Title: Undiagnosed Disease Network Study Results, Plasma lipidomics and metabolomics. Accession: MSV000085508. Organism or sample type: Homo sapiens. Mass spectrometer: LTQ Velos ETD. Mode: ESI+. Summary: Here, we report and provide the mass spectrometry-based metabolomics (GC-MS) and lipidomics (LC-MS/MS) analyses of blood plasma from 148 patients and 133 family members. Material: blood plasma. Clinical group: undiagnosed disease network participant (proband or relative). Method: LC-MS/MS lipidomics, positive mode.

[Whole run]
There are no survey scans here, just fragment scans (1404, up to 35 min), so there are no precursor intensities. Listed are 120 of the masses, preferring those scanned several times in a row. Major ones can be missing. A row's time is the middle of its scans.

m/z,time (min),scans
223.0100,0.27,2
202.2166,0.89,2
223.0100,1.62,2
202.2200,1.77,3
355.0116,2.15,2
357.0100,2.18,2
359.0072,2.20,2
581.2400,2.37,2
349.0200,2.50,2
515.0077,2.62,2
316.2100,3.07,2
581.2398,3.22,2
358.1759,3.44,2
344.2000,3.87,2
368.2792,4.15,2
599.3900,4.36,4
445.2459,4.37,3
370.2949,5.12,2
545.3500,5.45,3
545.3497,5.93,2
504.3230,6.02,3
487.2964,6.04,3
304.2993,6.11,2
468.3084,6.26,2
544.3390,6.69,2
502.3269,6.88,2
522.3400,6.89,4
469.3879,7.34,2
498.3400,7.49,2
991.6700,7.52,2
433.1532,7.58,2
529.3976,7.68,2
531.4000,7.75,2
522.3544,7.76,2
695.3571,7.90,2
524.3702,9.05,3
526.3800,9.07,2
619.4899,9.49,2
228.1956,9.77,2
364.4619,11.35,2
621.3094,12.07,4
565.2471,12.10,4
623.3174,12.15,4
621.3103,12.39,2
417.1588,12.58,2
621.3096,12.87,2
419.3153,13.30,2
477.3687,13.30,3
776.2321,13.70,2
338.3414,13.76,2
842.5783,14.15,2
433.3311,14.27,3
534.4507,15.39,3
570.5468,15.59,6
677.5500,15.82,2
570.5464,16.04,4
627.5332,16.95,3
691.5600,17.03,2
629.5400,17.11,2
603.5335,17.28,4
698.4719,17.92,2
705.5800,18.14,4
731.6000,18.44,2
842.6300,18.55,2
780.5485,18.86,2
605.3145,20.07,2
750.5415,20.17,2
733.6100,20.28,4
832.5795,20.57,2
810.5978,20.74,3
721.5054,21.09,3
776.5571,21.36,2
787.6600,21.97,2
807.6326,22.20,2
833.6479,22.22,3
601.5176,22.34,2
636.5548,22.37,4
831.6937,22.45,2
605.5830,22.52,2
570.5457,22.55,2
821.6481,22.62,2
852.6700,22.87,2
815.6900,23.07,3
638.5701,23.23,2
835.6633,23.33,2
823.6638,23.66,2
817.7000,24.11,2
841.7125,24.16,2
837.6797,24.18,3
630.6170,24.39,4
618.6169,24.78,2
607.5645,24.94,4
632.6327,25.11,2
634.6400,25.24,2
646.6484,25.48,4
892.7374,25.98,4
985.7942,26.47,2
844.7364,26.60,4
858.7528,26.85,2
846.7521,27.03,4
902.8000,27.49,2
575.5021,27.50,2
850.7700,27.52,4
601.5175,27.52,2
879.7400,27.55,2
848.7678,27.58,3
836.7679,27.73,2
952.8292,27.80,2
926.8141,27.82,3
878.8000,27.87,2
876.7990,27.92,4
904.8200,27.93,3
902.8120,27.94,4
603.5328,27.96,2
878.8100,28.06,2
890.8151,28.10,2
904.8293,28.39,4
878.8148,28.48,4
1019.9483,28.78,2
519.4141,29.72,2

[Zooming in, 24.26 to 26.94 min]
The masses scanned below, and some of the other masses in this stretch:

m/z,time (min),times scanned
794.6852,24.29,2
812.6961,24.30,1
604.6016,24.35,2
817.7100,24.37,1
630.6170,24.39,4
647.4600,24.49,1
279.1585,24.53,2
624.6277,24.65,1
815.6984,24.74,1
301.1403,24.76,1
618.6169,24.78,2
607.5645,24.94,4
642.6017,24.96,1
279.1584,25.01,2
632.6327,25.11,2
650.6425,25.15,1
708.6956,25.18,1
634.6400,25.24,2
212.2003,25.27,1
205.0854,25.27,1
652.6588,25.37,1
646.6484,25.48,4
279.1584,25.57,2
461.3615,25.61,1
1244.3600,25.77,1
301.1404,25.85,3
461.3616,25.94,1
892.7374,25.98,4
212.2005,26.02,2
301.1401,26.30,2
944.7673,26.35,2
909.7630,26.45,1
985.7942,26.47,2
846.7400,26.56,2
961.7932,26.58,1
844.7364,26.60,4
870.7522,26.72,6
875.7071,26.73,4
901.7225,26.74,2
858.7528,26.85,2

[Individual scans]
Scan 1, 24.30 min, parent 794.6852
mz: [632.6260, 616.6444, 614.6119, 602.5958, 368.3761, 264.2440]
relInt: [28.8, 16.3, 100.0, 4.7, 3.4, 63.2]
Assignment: Tentative composition C48H92NO7+. A better scan would help confirm this.

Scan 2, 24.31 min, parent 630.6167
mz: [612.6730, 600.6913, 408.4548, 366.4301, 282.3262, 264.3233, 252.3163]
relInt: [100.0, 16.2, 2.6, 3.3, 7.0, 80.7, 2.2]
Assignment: Tentative composition C42H80NO2+. A better scan would help confirm this. Some main peaks are unassigned, so the spectrum may be mixed.

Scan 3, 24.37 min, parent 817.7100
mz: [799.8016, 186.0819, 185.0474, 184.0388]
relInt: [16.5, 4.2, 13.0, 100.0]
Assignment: Tentative composition C47H98N2O6P+. This ion alone may not settle the call.

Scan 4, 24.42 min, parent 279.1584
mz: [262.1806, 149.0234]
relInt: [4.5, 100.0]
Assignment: Ion C16H23O4+, likely [M+H]+ of C16H22O4; structure open. Likely class: Benzene and substituted derivatives.
Peak formulas, by exact mass:
  149.0234 C8H5O3+
Candidates for C16H22O4 [M+H]+, with the chance of each:
  Dibutyl phthalate, CCCCOC(=O)c1ccccc1C(=O)OCCCC 27%
  Diisobutyl phthalate, CC(C)COC(=O)c1ccccc1C(=O)OCC(C)C 6%
  Octyl hydrogen phthalate, CCCCCCCCOC(=O)c1ccccc1C(=O)O 5%
  other 62%

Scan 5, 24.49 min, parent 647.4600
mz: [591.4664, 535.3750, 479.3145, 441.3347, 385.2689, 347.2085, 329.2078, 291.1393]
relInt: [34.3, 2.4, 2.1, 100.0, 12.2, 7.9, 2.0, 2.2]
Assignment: Tentative composition C42H64O3P+. A better scan would help confirm this.

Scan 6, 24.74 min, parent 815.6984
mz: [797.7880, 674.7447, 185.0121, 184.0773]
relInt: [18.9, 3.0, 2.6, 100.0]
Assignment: The ion is C47H96N2O6P+.

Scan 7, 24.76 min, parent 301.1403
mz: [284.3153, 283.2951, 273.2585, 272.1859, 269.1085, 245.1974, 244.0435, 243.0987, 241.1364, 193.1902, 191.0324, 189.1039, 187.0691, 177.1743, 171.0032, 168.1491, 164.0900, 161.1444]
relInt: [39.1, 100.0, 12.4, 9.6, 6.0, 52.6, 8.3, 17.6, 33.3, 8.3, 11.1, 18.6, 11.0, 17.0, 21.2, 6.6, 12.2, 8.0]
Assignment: The ion is C16H22NaO4+. This ion alone may not settle the call.

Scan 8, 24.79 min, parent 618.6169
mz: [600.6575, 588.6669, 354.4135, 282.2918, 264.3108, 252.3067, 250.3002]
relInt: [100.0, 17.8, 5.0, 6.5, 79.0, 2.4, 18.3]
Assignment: The ion is C41H80NO2+. A better scan would help confirm this. Some main peaks are unassigned, so the spectrum may be mixed.

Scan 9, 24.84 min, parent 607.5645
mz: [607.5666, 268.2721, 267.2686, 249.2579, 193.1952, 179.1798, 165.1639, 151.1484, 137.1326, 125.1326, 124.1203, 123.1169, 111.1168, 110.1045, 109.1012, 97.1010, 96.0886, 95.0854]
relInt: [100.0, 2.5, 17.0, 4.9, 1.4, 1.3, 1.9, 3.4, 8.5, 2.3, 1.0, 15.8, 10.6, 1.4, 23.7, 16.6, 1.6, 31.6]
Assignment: The ion is C39H75O4+. Likely class: Glycerolipids.
Peak formulas, by exact mass:
  607.5666 C39H75O4+ precursor
  267.2686 C18H35O+
  249.2579 C18H33+
  193.1952 C14H25+
  165.1639 C12H21+
  151.1484 C11H19+
  137.1326 C10H17+
  125.1326 C9H17+
  123.1169 C9H15+
  111.1168 C8H15+
  109.1012 C8H13+
  97.1010 C7H13+
  95.0854 C7H11+

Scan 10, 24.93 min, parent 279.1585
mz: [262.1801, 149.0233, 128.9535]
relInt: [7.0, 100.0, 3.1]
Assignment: Ion C16H23O4+, likely [M+H]+ of C16H22O4; structure open. Likely class: Benzene and substituted derivatives.
Peak formulas, by exact mass:
  149.0233 C8H5O3+

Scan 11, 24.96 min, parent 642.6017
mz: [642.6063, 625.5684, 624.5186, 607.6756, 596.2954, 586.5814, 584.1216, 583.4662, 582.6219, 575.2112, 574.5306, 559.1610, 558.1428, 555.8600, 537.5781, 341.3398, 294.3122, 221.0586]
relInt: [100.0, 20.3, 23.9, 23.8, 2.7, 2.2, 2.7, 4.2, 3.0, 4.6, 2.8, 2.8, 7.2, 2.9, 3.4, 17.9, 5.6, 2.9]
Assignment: Tentative composition C39H80NO5+.

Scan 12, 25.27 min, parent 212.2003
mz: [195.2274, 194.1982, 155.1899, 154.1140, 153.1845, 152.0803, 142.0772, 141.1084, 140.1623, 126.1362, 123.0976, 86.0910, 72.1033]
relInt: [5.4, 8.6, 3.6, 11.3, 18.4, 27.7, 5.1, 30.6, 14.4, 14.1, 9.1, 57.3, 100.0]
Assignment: Tentative composition C13H26NO+. Some main peaks are unassigned, so the spectrum may be mixed.

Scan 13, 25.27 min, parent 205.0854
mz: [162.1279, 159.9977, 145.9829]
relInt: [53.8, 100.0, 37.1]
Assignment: Tentative composition C12H13O3+. A better scan would help confirm this.

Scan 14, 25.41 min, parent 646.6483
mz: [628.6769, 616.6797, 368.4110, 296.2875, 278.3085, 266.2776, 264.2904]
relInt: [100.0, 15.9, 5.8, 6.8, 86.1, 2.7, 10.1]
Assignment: The ion is C43H84NO2+. A better scan would help confirm this. Some main peaks are unassigned, so the spectrum may be mixed.

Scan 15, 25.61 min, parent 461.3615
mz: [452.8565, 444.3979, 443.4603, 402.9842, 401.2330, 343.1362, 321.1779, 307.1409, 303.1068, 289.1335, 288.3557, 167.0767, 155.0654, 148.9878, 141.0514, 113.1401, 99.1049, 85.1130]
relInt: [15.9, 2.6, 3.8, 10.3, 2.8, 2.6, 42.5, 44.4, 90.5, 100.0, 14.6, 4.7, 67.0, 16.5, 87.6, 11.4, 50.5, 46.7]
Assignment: The ion is C29H49O4+. A better scan would help confirm this. Some main peaks are unassigned, so the spectrum may be mixed.

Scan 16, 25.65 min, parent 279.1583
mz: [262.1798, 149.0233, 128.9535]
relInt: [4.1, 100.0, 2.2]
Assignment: Ion C16H23O4+, likely [M+H]+ of C16H22O4; structure open. Likely class: Benzene and substituted derivatives.
Peak formulas, by exact mass:
  149.0233 C8H5O3+

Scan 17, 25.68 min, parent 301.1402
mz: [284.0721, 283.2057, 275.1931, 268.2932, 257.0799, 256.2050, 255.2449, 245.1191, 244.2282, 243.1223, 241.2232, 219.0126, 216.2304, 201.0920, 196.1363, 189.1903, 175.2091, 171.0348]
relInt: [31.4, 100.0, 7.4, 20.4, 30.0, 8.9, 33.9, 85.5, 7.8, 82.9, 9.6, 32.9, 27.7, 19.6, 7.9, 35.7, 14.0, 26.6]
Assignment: Tentative composition C16H22NaO4+. A better scan would help confirm this.

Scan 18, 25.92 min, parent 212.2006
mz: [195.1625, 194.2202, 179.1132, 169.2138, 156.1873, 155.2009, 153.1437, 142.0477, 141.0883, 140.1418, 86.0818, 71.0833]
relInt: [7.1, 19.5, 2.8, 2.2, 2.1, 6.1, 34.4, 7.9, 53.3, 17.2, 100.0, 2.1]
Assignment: Tentative composition C13H26NO+. Some main peaks are unassigned, so the spectrum may be mixed.

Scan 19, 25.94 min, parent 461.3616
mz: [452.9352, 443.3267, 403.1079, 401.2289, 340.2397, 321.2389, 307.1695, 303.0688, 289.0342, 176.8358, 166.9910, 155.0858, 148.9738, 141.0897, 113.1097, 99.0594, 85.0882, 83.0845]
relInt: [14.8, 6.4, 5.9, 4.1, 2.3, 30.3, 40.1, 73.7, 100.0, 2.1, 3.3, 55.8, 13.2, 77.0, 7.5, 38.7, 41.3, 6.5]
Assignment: The ion is C29H49O4+. A better scan would help confirm this. Some main peaks are unassigned, so the spectrum may be mixed.

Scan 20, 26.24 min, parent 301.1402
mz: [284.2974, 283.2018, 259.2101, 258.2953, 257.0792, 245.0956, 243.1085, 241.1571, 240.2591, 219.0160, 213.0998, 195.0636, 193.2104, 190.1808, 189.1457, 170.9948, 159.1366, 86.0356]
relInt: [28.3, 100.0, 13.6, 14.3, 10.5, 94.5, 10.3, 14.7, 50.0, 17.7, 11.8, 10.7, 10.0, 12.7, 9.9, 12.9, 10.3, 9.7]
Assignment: Tentative composition C16H22NaO4+.

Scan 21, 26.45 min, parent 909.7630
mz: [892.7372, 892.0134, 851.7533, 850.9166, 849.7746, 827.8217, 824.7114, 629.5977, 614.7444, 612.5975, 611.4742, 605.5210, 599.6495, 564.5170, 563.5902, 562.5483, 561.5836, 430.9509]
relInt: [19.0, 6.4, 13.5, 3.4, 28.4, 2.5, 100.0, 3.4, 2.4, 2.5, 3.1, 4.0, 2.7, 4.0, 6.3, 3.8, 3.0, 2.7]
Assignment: Tentative composition C57H101N2O6+. This ion alone may not settle the call.
Peak formulas, by exact mass:
  892.7372 C57H98NO6+ (loss of NH3)
  851.7533 C56H99O5+ (loss of CH2N2O)
  824.7114 C53H94NO5+ (loss of C4H7NO)
  563.5902 C37H75N2O+

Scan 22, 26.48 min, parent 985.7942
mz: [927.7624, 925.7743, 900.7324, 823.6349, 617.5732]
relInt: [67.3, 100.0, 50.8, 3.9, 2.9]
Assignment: Tentative composition C63H105N2O6+. This ion alone may not settle the call.
Peak formulas, by exact mass:
  925.7743 C61H101N2O4+ (loss of C2H4O2)

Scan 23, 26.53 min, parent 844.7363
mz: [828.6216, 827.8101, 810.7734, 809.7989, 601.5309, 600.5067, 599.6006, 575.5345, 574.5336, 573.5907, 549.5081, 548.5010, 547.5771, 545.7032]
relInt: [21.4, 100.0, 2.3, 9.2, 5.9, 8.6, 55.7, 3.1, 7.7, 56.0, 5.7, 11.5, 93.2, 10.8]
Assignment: Tentative composition C53H98NO6+.

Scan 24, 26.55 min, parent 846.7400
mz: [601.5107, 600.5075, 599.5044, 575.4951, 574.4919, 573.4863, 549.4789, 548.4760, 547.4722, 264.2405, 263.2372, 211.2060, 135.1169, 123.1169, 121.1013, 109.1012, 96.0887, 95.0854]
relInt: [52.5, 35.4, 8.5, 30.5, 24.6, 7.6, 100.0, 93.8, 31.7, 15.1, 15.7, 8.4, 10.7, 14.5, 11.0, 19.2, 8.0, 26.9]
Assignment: Tentative composition C53H98NO6+. What was isolated is the M+2 isotope of that ion.

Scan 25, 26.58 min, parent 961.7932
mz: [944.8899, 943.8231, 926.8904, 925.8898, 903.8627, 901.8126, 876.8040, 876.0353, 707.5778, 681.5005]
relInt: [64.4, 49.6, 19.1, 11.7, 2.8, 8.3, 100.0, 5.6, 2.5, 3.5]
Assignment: Tentative composition C61H105N2O6+. This ion alone may not settle the call. Some main peaks are unassigned, so the spectrum may be mixed.

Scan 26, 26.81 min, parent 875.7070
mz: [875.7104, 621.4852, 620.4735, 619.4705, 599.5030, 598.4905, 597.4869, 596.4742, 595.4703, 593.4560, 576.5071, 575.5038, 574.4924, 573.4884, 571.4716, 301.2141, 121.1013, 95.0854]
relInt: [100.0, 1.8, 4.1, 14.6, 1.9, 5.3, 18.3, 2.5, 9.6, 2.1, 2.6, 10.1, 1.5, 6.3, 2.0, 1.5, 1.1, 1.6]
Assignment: Ion C55H96NaO6+, likely [M+Na]+ of C55H96O6; structure open. Likely class: Glycerolipids.
Peak formulas, by exact mass:
  875.7104 C55H96NaO6+ precursor
  619.4705 C39H64NaO4+
  301.2141 C18H30NaO2+
  121.1013 C9H13+
  95.0854 C7H11+

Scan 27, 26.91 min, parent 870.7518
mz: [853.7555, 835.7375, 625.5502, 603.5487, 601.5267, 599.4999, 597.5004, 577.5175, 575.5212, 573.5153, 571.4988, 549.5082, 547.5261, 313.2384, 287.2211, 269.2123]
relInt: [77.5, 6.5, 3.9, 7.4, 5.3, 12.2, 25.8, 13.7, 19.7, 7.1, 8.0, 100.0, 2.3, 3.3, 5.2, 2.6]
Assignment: Appears at about the same time as scan 26, and together they fit one molecule, C55H96O6, as [M+Na]+ there and [M+NH4]+ here. So this ion is probably C55H100NO6+.

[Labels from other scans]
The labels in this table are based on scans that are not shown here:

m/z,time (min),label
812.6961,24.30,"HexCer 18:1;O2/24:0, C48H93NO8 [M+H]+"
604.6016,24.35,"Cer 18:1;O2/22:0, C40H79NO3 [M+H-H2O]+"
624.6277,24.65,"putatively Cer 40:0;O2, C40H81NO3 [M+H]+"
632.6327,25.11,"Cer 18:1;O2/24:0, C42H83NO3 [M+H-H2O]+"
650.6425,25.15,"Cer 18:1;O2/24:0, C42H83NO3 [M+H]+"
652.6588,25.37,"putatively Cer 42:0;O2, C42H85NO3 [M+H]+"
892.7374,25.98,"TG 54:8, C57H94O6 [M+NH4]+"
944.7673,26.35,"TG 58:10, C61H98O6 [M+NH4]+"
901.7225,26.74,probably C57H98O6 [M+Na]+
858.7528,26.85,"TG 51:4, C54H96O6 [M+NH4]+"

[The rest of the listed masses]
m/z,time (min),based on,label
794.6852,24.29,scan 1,tentatively C48H92NO7+
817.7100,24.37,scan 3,tentatively C47H98N2O6P+
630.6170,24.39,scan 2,tentatively C42H80NO2+ (the spectrum may be mixed)
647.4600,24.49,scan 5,tentatively C42H64O3P+
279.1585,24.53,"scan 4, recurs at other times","probably C16H22O4 [M+H]+ (perhaps background, or a peak's tail)"
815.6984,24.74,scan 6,probably C47H96N2O6P+
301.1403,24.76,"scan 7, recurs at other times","probably C16H22NaO4+ (perhaps background, or a peak's tail)"
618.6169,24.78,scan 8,probably C41H80NO2+ (the spectrum may be mixed)
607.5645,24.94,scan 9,C39H75O4+
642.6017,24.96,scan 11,tentatively C39H80NO5+
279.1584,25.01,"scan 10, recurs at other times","probably C16H22O4 [M+H]+ (perhaps background, or a peak's tail)"
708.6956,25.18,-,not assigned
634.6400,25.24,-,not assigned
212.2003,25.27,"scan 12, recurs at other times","tentatively C13H26NO+ (the spectrum may be mixed) (perhaps background, or a peak's tail)"
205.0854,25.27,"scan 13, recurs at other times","tentatively C12H13O3+ (perhaps background, or a peak's tail)"
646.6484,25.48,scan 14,probably C43H84NO2+ (the spectrum may be mixed)
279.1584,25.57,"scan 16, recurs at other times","probably C16H22O4 [M+H]+ (perhaps background, or a peak's tail)"
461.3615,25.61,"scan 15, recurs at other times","probably C29H49O4+ (the spectrum may be mixed) (perhaps background, or a peak's tail)"
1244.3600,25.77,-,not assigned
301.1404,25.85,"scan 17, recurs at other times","tentatively C16H22NaO4+ (perhaps background, or a peak's tail)"
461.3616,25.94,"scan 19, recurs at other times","probably C29H49O4+ (the spectrum may be mixed) (perhaps background, or a peak's tail)"
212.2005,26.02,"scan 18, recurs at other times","tentatively C13H26NO+ (the spectrum may be mixed) (perhaps background, or a peak's tail)"
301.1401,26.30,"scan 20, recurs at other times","tentatively C16H22NaO4+ (perhaps background, or a peak's tail)"
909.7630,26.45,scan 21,tentatively C57H101N2O6+
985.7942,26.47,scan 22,tentatively C63H105N2O6+
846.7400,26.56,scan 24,perhaps an isotope peak of C53H98NO6+
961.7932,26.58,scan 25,tentatively C61H105N2O6+ (the spectrum may be mixed)
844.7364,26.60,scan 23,tentatively C53H98NO6+
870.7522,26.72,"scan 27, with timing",probably [M+NH4]+ of the molecule that gives 875.7071 (C55H96O6)
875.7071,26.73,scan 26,probably C55H96O6 [M+Na]+

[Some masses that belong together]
- At 26.73 min, 2 masses probably come from one molecule, C55H96O6: 875.7071 [M+Na]+ and 870.7522 [M+NH4]+.